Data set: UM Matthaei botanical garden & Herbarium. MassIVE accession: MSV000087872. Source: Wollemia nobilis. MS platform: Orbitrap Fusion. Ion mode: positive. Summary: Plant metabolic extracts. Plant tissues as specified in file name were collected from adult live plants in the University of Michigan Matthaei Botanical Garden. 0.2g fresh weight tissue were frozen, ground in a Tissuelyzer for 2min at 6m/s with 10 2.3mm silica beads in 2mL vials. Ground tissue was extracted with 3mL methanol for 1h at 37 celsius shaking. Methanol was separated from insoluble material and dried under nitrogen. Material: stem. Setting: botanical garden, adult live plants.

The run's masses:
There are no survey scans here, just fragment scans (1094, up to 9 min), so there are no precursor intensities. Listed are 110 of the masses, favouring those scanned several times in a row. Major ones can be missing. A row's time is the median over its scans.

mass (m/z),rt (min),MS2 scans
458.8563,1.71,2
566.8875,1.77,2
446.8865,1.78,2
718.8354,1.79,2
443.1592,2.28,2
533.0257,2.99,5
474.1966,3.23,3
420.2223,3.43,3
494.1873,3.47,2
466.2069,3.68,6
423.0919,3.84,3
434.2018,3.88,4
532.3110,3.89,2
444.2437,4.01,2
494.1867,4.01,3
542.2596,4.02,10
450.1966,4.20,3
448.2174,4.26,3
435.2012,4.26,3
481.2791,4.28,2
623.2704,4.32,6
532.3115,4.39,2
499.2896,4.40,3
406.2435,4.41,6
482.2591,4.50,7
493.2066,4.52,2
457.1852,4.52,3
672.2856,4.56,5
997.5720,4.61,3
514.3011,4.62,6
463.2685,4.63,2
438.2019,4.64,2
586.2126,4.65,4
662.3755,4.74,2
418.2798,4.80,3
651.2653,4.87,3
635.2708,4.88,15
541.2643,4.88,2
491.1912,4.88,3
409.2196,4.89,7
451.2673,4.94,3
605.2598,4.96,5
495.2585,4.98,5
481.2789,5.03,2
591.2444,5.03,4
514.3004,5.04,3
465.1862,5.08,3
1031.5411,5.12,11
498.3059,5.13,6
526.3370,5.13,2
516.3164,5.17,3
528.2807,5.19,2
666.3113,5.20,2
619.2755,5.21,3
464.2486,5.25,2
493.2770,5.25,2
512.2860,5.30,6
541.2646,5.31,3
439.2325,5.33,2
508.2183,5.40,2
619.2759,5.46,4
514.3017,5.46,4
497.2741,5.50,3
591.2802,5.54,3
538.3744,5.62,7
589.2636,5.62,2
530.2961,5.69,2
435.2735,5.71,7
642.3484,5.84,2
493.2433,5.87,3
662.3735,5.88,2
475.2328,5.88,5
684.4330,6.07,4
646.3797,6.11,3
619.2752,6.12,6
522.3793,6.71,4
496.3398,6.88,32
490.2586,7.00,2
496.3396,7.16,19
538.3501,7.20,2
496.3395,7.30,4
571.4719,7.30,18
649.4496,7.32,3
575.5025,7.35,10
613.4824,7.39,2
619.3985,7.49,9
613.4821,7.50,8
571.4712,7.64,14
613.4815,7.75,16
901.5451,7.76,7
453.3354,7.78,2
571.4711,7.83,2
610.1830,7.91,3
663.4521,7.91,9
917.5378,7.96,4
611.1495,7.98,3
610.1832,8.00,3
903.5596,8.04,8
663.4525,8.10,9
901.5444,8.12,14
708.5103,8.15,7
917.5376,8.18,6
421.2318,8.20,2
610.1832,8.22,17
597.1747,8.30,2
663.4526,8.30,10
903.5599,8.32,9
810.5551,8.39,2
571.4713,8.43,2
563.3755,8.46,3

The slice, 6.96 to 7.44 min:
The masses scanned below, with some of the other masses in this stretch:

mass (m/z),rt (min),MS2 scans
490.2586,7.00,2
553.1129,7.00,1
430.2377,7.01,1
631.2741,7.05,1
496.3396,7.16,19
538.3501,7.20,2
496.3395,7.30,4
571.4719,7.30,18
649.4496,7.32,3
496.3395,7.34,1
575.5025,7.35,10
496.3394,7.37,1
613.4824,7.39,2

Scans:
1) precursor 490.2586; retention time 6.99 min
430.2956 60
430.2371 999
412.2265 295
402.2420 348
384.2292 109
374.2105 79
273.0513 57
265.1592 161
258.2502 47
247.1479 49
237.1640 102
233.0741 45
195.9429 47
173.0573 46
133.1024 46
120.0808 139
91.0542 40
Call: The ion is C30H36NO5+. (p = 0.98). Likely class: Cytochalasans.
Peaks: 91.0542 = C7H7+ | 120.0808 = C8H10N+ | 237.1640 = C18H21+ | 247.1479 = C19H19+ | 265.1592 = C19H21O+ | 374.2105 = C25H28NO2+ | 384.2292 = C24H32O4+• | 402.2420 = C27H32NO2+ loss of C3H4O3 | 412.2265 = C28H30NO2+ loss of C2H6O3 | 430.2371 = C28H32NO3+ loss of C2H4O2

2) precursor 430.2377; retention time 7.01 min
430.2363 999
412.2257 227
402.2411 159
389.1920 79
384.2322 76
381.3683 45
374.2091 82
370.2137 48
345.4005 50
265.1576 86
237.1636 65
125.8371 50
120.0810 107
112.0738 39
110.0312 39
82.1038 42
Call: Tentative composition C28H32NO3+. (p = 0.79).
Peaks: 120.0810 = C8H10N+ | 237.1636 = C18H21+ | 265.1576 = C19H21O+ | 374.2091 = C25H28NO2+ loss of C3H4O | 384.2322 = C27H30NO+ loss of CH2O2 | 402.2411 = C27H32NO2+ loss of CO | 412.2257 = C28H30NO2+ loss of H2O | 430.2363 = C28H32NO3+ precursor

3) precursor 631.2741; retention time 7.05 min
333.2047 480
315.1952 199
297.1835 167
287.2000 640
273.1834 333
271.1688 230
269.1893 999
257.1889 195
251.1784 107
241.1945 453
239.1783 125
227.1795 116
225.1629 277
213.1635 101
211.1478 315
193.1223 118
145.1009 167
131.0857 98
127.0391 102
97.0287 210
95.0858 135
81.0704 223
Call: Ion C33H43O12+, likely [M+H]+ of C33H42O12; structure open. (p = 0.73).
Peaks: 81.0704 = C6H9+ | 95.0858 = C7H11+ | 97.0287 = C5H5O2+ | 127.0391 = C6H7O3+ | 131.0857 = C10H11+ | 145.1009 = C11H13+ | 193.1223 = C12H17O2+ | 211.1478 = C16H19+ | 213.1635 = C16H21+ | 225.1629 = C17H21+ | 227.1795 = C17H23+ | 239.1783 = C18H23+ | 241.1945 = C18H25+ | 251.1784 = C19H23+ | 257.1889 = C18H25O+ | 269.1893 = C19H25O+ | 271.1688 = C18H23O2+ | 273.1834 = C18H25O2+ | 287.2000 = C19H27O2+ | 297.1835 = C20H25O2+ | 315.1952 = C20H27O3+ | 333.2047 = C20H29O4+

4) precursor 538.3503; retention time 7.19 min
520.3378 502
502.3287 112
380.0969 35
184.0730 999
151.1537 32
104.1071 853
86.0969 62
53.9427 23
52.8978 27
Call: Probably LPC 18:1;O, C26H52NO8P, as [M+H]+. (p = 0.90).
Peaks: 86.0969 = C5H12N+ | 104.1071 = C5H14NO+ | 184.0730 = C5H15NO4P+ | 502.3287 = C26H49NO6P+ loss of 2 H2O | 520.3378 = C26H51NO7P+ loss of H2O

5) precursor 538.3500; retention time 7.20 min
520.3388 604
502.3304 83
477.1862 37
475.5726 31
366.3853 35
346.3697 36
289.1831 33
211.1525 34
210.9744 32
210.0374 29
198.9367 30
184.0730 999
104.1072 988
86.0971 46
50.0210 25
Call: Probably LPC 18:1;O, C26H52NO8P, as [M+H]+. (p = 0.89).
Peaks: 86.0971 = C5H12N+ | 104.1072 = C5H14NO+ | 184.0730 = C5H15NO4P+ | 502.3304 = C26H49NO6P+ loss of 2 H2O | 520.3388 = C26H51NO7P+ loss of H2O

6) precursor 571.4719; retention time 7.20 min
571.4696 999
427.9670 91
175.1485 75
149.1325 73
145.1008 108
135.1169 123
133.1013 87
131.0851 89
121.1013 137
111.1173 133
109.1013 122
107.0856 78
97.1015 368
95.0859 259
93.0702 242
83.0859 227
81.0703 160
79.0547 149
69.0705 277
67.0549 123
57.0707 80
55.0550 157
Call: Tentative composition C37H63O4+.
Peaks: 55.0550 = C4H7+ | 57.0707 = C4H9+ | 67.0549 = C5H7+ | 69.0705 = C5H9+ | 79.0547 = C6H7+ | 81.0703 = C6H9+ | 83.0859 = C6H11+ | 93.0702 = C7H9+ | 95.0859 = C7H11+ | 97.1015 = C7H13+ | 107.0856 = C8H11+ | 109.1013 = C8H13+ | 111.1173 = C8H15+ | 121.1013 = C9H13+ | 131.0851 = C10H11+ | 133.1013 = C10H13+ | 135.1169 = C10H15+ | 145.1008 = C11H13+ | 149.1325 = C11H17+ | 175.1485 = C13H19+ | 571.4696 = C37H63O4+ precursor

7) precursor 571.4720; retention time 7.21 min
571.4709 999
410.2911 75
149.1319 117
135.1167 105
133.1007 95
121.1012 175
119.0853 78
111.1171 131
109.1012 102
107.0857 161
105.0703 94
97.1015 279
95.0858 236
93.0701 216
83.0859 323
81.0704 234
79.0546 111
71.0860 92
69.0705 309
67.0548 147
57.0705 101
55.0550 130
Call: Tentative composition C37H63O4+.
Peaks: 55.0550 = C4H7+ | 57.0705 = C4H9+ | 67.0548 = C5H7+ | 69.0705 = C5H9+ | 71.0860 = C5H11+ | 79.0546 = C6H7+ | 81.0704 = C6H9+ | 83.0859 = C6H11+ | 93.0701 = C7H9+ | 95.0858 = C7H11+ | 97.1015 = C7H13+ | 105.0703 = C8H9+ | 107.0857 = C8H11+ | 109.1012 = C8H13+ | 111.1171 = C8H15+ | 119.0853 = C9H11+ | 121.1012 = C9H13+ | 133.1007 = C10H13+ | 135.1167 = C10H15+ | 149.1319 = C11H17+ | 571.4709 = C37H63O4+ precursor

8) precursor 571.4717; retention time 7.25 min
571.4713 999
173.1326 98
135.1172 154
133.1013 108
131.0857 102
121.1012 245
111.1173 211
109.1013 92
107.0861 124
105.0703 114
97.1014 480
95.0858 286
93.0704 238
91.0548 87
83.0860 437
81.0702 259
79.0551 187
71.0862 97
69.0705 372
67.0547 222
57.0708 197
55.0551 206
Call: Tentative composition C37H63O4+.
Peaks: 55.0551 = C4H7+ | 57.0708 = C4H9+ | 67.0547 = C5H7+ | 69.0705 = C5H9+ | 71.0862 = C5H11+ | 79.0551 = C6H7+ | 81.0702 = C6H9+ | 83.0860 = C6H11+ | 91.0548 = C7H7+ | 93.0704 = C7H9+ | 95.0858 = C7H11+ | 97.1014 = C7H13+ | 105.0703 = C8H9+ | 107.0861 = C8H11+ | 109.1013 = C8H13+ | 111.1173 = C8H15+ | 121.1012 = C9H13+ | 131.0857 = C10H11+ | 133.1013 = C10H13+ | 135.1172 = C10H15+ | 173.1326 = C13H17+ | 571.4713 = C37H63O4+ precursor

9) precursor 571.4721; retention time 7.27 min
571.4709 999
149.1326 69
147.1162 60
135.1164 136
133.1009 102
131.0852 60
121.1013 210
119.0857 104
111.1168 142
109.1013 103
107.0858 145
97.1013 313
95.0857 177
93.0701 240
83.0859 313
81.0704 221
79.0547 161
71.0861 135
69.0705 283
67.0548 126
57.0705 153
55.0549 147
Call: The ion is C37H63O4+. (p = 0.99).
Peaks: 55.0549 = C4H7+ | 57.0705 = C4H9+ | 67.0548 = C5H7+ | 69.0705 = C5H9+ | 71.0861 = C5H11+ | 79.0547 = C6H7+ | 81.0704 = C6H9+ | 83.0859 = C6H11+ | 93.0701 = C7H9+ | 95.0857 = C7H11+ | 97.1013 = C7H13+ | 107.0858 = C8H11+ | 109.1013 = C8H13+ | 111.1168 = C8H15+ | 119.0857 = C9H11+ | 121.1013 = C9H13+ | 131.0852 = C10H11+ | 133.1009 = C10H13+ | 135.1164 = C10H15+ | 147.1162 = C11H15+ | 149.1326 = C11H17+ | 571.4709 = C37H63O4+ precursor

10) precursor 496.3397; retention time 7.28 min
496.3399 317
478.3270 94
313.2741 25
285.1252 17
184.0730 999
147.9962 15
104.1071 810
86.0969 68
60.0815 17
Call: [M+H]+ of LPC 16:0, C24H50NO7P (rule-based lipid annotation).
Peaks: 86.0969 = C5H12N+ | 104.1071 = C5H14NO+ | 184.0730 = C5H15NO4P+ | 478.3270 = C24H49NO6P+ loss of H2O | 496.3399 = C24H51NO7P+ precursor

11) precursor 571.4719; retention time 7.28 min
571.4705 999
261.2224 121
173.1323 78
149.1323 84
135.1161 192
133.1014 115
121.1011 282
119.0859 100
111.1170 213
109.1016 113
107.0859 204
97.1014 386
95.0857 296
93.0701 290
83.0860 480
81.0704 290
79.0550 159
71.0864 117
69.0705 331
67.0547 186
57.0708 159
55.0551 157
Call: Tentative composition C37H63O4+.
Peaks: 55.0551 = C4H7+ | 57.0708 = C4H9+ | 67.0547 = C5H7+ | 69.0705 = C5H9+ | 71.0864 = C5H11+ | 79.0550 = C6H7+ | 81.0704 = C6H9+ | 83.0860 = C6H11+ | 93.0701 = C7H9+ | 95.0857 = C7H11+ | 97.1014 = C7H13+ | 107.0859 = C8H11+ | 109.1016 = C8H13+ | 111.1170 = C8H15+ | 119.0859 = C9H11+ | 121.1011 = C9H13+ | 133.1014 = C10H13+ | 135.1161 = C10H15+ | 149.1323 = C11H17+ | 173.1323 = C13H17+ | 571.4705 = C37H63O4+ precursor

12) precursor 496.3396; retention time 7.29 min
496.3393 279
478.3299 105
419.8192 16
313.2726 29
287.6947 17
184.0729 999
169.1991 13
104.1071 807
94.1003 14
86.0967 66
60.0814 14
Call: LPC 16:0, C24H50NO7P, [M+H]+; lysophosphatidylcholine by its class-specific fragments.
Peaks: 86.0967 = C5H12N+ | 104.1071 = C5H14NO+ | 184.0729 = C5H15NO4P+ | 478.3299 = C24H49NO6P+ loss of H2O | 496.3393 = C24H51NO7P+ precursor

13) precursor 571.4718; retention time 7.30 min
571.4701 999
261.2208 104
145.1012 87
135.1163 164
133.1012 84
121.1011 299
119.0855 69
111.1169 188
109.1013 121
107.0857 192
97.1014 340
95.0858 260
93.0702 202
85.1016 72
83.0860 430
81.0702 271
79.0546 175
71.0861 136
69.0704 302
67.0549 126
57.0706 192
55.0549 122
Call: The ion is C37H63O4+. (p = 0.99). Likely class: Glycerolipids.
Peaks: 55.0549 = C4H7+ | 57.0706 = C4H9+ | 67.0549 = C5H7+ | 69.0704 = C5H9+ | 71.0861 = C5H11+ | 79.0546 = C6H7+ | 81.0702 = C6H9+ | 83.0860 = C6H11+ | 85.1016 = C6H13+ | 93.0702 = C7H9+ | 95.0858 = C7H11+ | 97.1014 = C7H13+ | 107.0857 = C8H11+ | 109.1013 = C8H13+ | 111.1169 = C8H15+ | 119.0855 = C9H11+ | 121.1011 = C9H13+ | 133.1012 = C10H13+ | 135.1163 = C10H15+ | 145.1012 = C11H13+ | 261.2208 = C18H29O+ | 571.4701 = C37H63O4+ precursor

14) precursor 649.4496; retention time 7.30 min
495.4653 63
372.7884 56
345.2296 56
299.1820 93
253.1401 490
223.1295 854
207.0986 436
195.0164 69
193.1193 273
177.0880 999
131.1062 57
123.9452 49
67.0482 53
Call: No confident match or formula.

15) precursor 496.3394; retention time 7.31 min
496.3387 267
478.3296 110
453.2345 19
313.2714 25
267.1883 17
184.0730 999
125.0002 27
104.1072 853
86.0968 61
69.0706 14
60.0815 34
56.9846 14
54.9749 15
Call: lysophosphatidylcholine; LPC 16:0; C24H50NO7P; [M+H]+.
Peaks: 86.0968 = C5H12N+ | 104.1072 = C5H14NO+ | 184.0730 = C5H15NO4P+ | 478.3296 = C24H49NO6P+ loss of H2O | 496.3387 = C24H51NO7P+ precursor

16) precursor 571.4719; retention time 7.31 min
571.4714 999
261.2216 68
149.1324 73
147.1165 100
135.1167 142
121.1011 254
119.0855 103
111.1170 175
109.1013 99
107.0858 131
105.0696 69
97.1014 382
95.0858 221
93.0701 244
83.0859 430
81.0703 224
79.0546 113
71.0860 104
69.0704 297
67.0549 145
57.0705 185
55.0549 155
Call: The ion is C37H63O4+. (p = 0.99). Likely class: Glycerolipids.
Peaks: 55.0549 = C4H7+ | 57.0705 = C4H9+ | 67.0549 = C5H7+ | 69.0704 = C5H9+ | 71.0860 = C5H11+ | 79.0546 = C6H7+ | 81.0703 = C6H9+ | 83.0859 = C6H11+ | 93.0701 = C7H9+ | 95.0858 = C7H11+ | 97.1014 = C7H13+ | 105.0696 = C8H9+ | 107.0858 = C8H11+ | 109.1013 = C8H13+ | 111.1170 = C8H15+ | 119.0855 = C9H11+ | 121.1011 = C9H13+ | 135.1167 = C10H15+ | 147.1165 = C11H15+ | 149.1324 = C11H17+ | 261.2216 = C18H29O+ | 571.4714 = C37H63O4+ precursor

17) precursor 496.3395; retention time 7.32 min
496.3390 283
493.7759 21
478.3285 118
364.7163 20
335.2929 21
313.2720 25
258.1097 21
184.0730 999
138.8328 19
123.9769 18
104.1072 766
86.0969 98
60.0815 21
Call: LPC 16:0, C24H50NO7P, [M+H]+; lysophosphatidylcholine by its class-specific fragments.
Peaks: 86.0969 = C5H12N+ | 104.1072 = C5H14NO+ | 184.0730 = C5H15NO4P+ | 478.3285 = C24H49NO6P+ loss of H2O | 496.3390 = C24H51NO7P+ precursor

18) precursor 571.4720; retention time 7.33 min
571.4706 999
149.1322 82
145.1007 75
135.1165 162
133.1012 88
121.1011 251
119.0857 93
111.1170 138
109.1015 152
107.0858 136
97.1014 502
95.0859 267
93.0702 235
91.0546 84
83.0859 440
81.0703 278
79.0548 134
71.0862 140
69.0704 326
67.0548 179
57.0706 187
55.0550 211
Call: The ion is C37H63O4+. (p = 0.99).
Peaks: 55.0550 = C4H7+ | 57.0706 = C4H9+ | 67.0548 = C5H7+ | 69.0704 = C5H9+ | 71.0862 = C5H11+ | 79.0548 = C6H7+ | 81.0703 = C6H9+ | 83.0859 = C6H11+ | 91.0546 = C7H7+ | 93.0702 = C7H9+ | 95.0859 = C7H11+ | 97.1014 = C7H13+ | 107.0858 = C8H11+ | 109.1015 = C8H13+ | 111.1170 = C8H15+ | 119.0857 = C9H11+ | 121.1011 = C9H13+ | 133.1012 = C10H13+ | 135.1165 = C10H15+ | 145.1007 = C11H13+ | 149.1322 = C11H17+ | 571.4706 = C37H63O4+ precursor

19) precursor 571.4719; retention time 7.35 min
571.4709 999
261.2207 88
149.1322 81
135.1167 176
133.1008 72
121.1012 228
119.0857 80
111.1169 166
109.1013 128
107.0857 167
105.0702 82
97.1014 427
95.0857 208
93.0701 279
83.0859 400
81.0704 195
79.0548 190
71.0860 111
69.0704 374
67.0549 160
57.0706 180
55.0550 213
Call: Tentative composition C37H63O4+.
Peaks: 55.0550 = C4H7+ | 57.0706 = C4H9+ | 67.0549 = C5H7+ | 69.0704 = C5H9+ | 71.0860 = C5H11+ | 79.0548 = C6H7+ | 81.0704 = C6H9+ | 83.0859 = C6H11+ | 93.0701 = C7H9+ | 95.0857 = C7H11+ | 97.1014 = C7H13+ | 105.0702 = C8H9+ | 107.0857 = C8H11+ | 109.1013 = C8H13+ | 111.1169 = C8H15+ | 119.0857 = C9H11+ | 121.1012 = C9H13+ | 133.1008 = C10H13+ | 135.1167 = C10H15+ | 149.1322 = C11H17+ | 261.2207 = C18H29O+ | 571.4709 = C37H63O4+ precursor

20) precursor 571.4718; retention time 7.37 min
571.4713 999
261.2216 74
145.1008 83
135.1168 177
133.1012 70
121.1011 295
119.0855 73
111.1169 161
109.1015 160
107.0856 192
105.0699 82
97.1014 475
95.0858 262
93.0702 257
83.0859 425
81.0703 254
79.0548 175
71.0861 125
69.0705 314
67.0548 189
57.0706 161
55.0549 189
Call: The ion is C37H63O4+. (p = 0.99). Likely class: Glycerolipids.
Peaks: 55.0549 = C4H7+ | 57.0706 = C4H9+ | 67.0548 = C5H7+ | 69.0705 = C5H9+ | 71.0861 = C5H11+ | 79.0548 = C6H7+ | 81.0703 = C6H9+ | 83.0859 = C6H11+ | 93.0702 = C7H9+ | 95.0858 = C7H11+ | 97.1014 = C7H13+ | 105.0699 = C8H9+ | 107.0856 = C8H11+ | 109.1015 = C8H13+ | 111.1169 = C8H15+ | 119.0855 = C9H11+ | 121.1011 = C9H13+ | 133.1012 = C10H13+ | 135.1168 = C10H15+ | 145.1008 = C11H13+ | 261.2216 = C18H29O+ | 571.4713 = C37H63O4+ precursor

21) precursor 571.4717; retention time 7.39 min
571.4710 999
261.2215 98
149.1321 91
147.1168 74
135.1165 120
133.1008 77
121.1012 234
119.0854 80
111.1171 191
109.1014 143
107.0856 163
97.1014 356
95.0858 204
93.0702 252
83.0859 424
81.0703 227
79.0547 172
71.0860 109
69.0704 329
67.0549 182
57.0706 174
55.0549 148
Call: The ion is C37H63O4+. (p = 0.99).
Peaks: 55.0549 = C4H7+ | 57.0706 = C4H9+ | 67.0549 = C5H7+ | 69.0704 = C5H9+ | 71.0860 = C5H11+ | 79.0547 = C6H7+ | 81.0703 = C6H9+ | 83.0859 = C6H11+ | 93.0702 = C7H9+ | 95.0858 = C7H11+ | 97.1014 = C7H13+ | 107.0856 = C8H11+ | 109.1014 = C8H13+ | 111.1171 = C8H15+ | 119.0854 = C9H11+ | 121.1012 = C9H13+ | 133.1008 = C10H13+ | 135.1165 = C10H15+ | 147.1168 = C11H15+ | 149.1321 = C11H17+ | 261.2215 = C18H29O+ | 571.4710 = C37H63O4+ precursor

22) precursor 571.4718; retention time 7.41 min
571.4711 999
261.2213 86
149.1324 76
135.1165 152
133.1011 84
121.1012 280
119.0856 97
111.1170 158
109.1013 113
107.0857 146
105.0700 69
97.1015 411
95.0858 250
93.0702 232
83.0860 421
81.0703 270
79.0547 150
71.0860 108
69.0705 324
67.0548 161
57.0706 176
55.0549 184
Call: Tentative composition C37H63O4+.
Peaks: 55.0549 = C4H7+ | 57.0706 = C4H9+ | 67.0548 = C5H7+ | 69.0705 = C5H9+ | 71.0860 = C5H11+ | 79.0547 = C6H7+ | 81.0703 = C6H9+ | 83.0860 = C6H11+ | 93.0702 = C7H9+ | 95.0858 = C7H11+ | 97.1015 = C7H13+ | 105.0700 = C8H9+ | 107.0857 = C8H11+ | 109.1013 = C8H13+ | 111.1170 = C8H15+ | 119.0856 = C9H11+ | 121.1012 = C9H13+ | 133.1011 = C10H13+ | 135.1165 = C10H15+ | 149.1324 = C11H17+ | 261.2213 = C18H29O+ | 571.4711 = C37H63O4+ precursor

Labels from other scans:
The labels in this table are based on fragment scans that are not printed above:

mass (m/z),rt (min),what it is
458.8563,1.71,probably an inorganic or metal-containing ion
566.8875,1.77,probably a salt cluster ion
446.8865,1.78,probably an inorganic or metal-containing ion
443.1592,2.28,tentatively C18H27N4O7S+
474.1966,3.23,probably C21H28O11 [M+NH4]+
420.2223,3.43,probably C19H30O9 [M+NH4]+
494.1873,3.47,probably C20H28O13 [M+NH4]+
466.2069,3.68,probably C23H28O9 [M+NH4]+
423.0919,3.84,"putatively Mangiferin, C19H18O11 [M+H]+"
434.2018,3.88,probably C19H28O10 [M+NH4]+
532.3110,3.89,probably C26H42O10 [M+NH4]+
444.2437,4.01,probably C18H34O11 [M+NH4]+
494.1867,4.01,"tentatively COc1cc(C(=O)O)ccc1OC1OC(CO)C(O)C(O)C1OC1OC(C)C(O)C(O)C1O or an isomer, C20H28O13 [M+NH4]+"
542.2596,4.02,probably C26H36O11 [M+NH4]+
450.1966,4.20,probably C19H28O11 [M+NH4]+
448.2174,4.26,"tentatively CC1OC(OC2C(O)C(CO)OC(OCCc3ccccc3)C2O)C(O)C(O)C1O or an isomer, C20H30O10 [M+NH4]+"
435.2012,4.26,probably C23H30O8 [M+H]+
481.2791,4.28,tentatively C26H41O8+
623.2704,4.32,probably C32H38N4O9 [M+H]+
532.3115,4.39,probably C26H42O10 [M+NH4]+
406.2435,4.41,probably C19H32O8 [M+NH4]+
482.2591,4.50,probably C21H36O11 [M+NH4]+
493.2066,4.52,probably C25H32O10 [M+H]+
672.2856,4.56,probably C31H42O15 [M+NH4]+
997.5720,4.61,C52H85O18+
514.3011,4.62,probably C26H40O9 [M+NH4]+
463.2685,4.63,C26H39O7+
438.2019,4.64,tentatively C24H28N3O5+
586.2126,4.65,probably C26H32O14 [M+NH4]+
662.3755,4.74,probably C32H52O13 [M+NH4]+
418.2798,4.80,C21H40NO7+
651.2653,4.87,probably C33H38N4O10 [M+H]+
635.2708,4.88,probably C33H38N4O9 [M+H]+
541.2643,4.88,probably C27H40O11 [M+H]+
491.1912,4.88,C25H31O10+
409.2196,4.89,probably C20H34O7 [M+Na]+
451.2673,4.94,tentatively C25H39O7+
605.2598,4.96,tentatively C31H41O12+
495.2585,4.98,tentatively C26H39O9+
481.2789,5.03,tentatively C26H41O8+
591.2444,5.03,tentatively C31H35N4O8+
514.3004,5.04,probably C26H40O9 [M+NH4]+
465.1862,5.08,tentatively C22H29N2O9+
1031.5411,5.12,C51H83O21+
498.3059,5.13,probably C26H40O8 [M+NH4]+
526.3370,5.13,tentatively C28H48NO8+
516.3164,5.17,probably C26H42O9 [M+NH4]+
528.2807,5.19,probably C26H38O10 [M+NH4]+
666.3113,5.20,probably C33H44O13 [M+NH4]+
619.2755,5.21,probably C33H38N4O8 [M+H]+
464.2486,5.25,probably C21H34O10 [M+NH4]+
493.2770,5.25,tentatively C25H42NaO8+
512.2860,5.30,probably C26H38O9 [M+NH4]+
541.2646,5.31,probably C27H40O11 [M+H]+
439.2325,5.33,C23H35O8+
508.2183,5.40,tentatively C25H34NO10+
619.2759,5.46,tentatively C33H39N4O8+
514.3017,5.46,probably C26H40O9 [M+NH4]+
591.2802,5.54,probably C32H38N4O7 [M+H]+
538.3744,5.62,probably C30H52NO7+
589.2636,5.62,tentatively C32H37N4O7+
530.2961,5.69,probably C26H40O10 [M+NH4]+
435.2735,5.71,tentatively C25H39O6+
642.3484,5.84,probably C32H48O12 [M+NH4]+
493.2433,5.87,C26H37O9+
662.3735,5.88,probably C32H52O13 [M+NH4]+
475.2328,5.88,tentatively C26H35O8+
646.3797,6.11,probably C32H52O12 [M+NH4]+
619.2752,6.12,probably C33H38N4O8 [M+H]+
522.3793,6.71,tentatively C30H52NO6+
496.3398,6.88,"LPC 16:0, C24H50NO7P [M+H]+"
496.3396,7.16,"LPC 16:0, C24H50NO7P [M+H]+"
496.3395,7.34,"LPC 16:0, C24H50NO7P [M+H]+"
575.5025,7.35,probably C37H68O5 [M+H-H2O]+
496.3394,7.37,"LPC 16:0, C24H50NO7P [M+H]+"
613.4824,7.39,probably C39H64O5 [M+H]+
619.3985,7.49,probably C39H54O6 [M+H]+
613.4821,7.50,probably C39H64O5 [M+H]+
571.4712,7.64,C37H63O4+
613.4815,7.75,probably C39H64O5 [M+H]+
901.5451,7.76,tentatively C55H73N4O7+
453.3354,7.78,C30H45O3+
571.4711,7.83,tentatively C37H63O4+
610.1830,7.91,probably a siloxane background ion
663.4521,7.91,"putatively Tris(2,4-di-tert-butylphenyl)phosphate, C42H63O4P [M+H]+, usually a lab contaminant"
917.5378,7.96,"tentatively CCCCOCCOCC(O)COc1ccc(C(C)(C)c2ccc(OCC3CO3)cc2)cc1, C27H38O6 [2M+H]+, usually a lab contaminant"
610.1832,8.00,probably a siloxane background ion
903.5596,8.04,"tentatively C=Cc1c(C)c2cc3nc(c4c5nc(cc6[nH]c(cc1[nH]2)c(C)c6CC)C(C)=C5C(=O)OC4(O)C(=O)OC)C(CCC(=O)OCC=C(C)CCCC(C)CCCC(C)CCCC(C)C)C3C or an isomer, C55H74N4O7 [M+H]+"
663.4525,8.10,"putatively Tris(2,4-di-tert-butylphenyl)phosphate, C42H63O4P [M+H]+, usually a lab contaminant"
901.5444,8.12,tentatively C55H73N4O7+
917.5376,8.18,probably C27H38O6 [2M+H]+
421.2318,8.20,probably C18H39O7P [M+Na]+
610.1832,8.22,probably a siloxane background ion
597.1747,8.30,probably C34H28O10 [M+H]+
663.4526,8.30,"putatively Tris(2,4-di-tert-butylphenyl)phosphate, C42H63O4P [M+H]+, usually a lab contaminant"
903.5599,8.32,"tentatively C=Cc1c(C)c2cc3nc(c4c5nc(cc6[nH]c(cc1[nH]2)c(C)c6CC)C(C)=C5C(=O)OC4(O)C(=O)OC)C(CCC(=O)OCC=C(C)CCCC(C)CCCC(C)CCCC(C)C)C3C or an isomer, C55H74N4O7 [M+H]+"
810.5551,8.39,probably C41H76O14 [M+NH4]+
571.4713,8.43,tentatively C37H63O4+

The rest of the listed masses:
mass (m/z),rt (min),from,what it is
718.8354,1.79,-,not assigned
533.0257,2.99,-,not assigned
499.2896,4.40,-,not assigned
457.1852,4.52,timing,probably [M+H-2H2O]+ of the molecule that gives 493.2066 (C25H32O10)
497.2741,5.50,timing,probably [M+H]+ of the molecule that gives 514.3017 (C26H40O9)
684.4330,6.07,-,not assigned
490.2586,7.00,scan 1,C30H36NO5+
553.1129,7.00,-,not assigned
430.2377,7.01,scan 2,tentatively C28H32NO3+
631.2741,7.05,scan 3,probably C33H42O12 [M+H]+
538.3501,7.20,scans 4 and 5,"likely LPC 18:1;O, C26H52NO8P [M+H]+"
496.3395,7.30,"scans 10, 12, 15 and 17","LPC 16:0, C24H50NO7P [M+H]+"
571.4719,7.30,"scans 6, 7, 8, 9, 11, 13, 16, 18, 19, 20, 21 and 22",tentatively C37H63O4+
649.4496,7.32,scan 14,not assigned
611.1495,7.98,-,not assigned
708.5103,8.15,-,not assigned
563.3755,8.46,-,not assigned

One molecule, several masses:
- At 4.52 min, 2 masses probably come from one molecule, C25H32O10: 493.2066 [M+H]+ and 457.1852 [M+H-2H2O]+.
- At 5.46 min, 2 masses probably come from one molecule, C26H40O9: 514.3017 [M+NH4]+ and 497.2741 [M+H]+.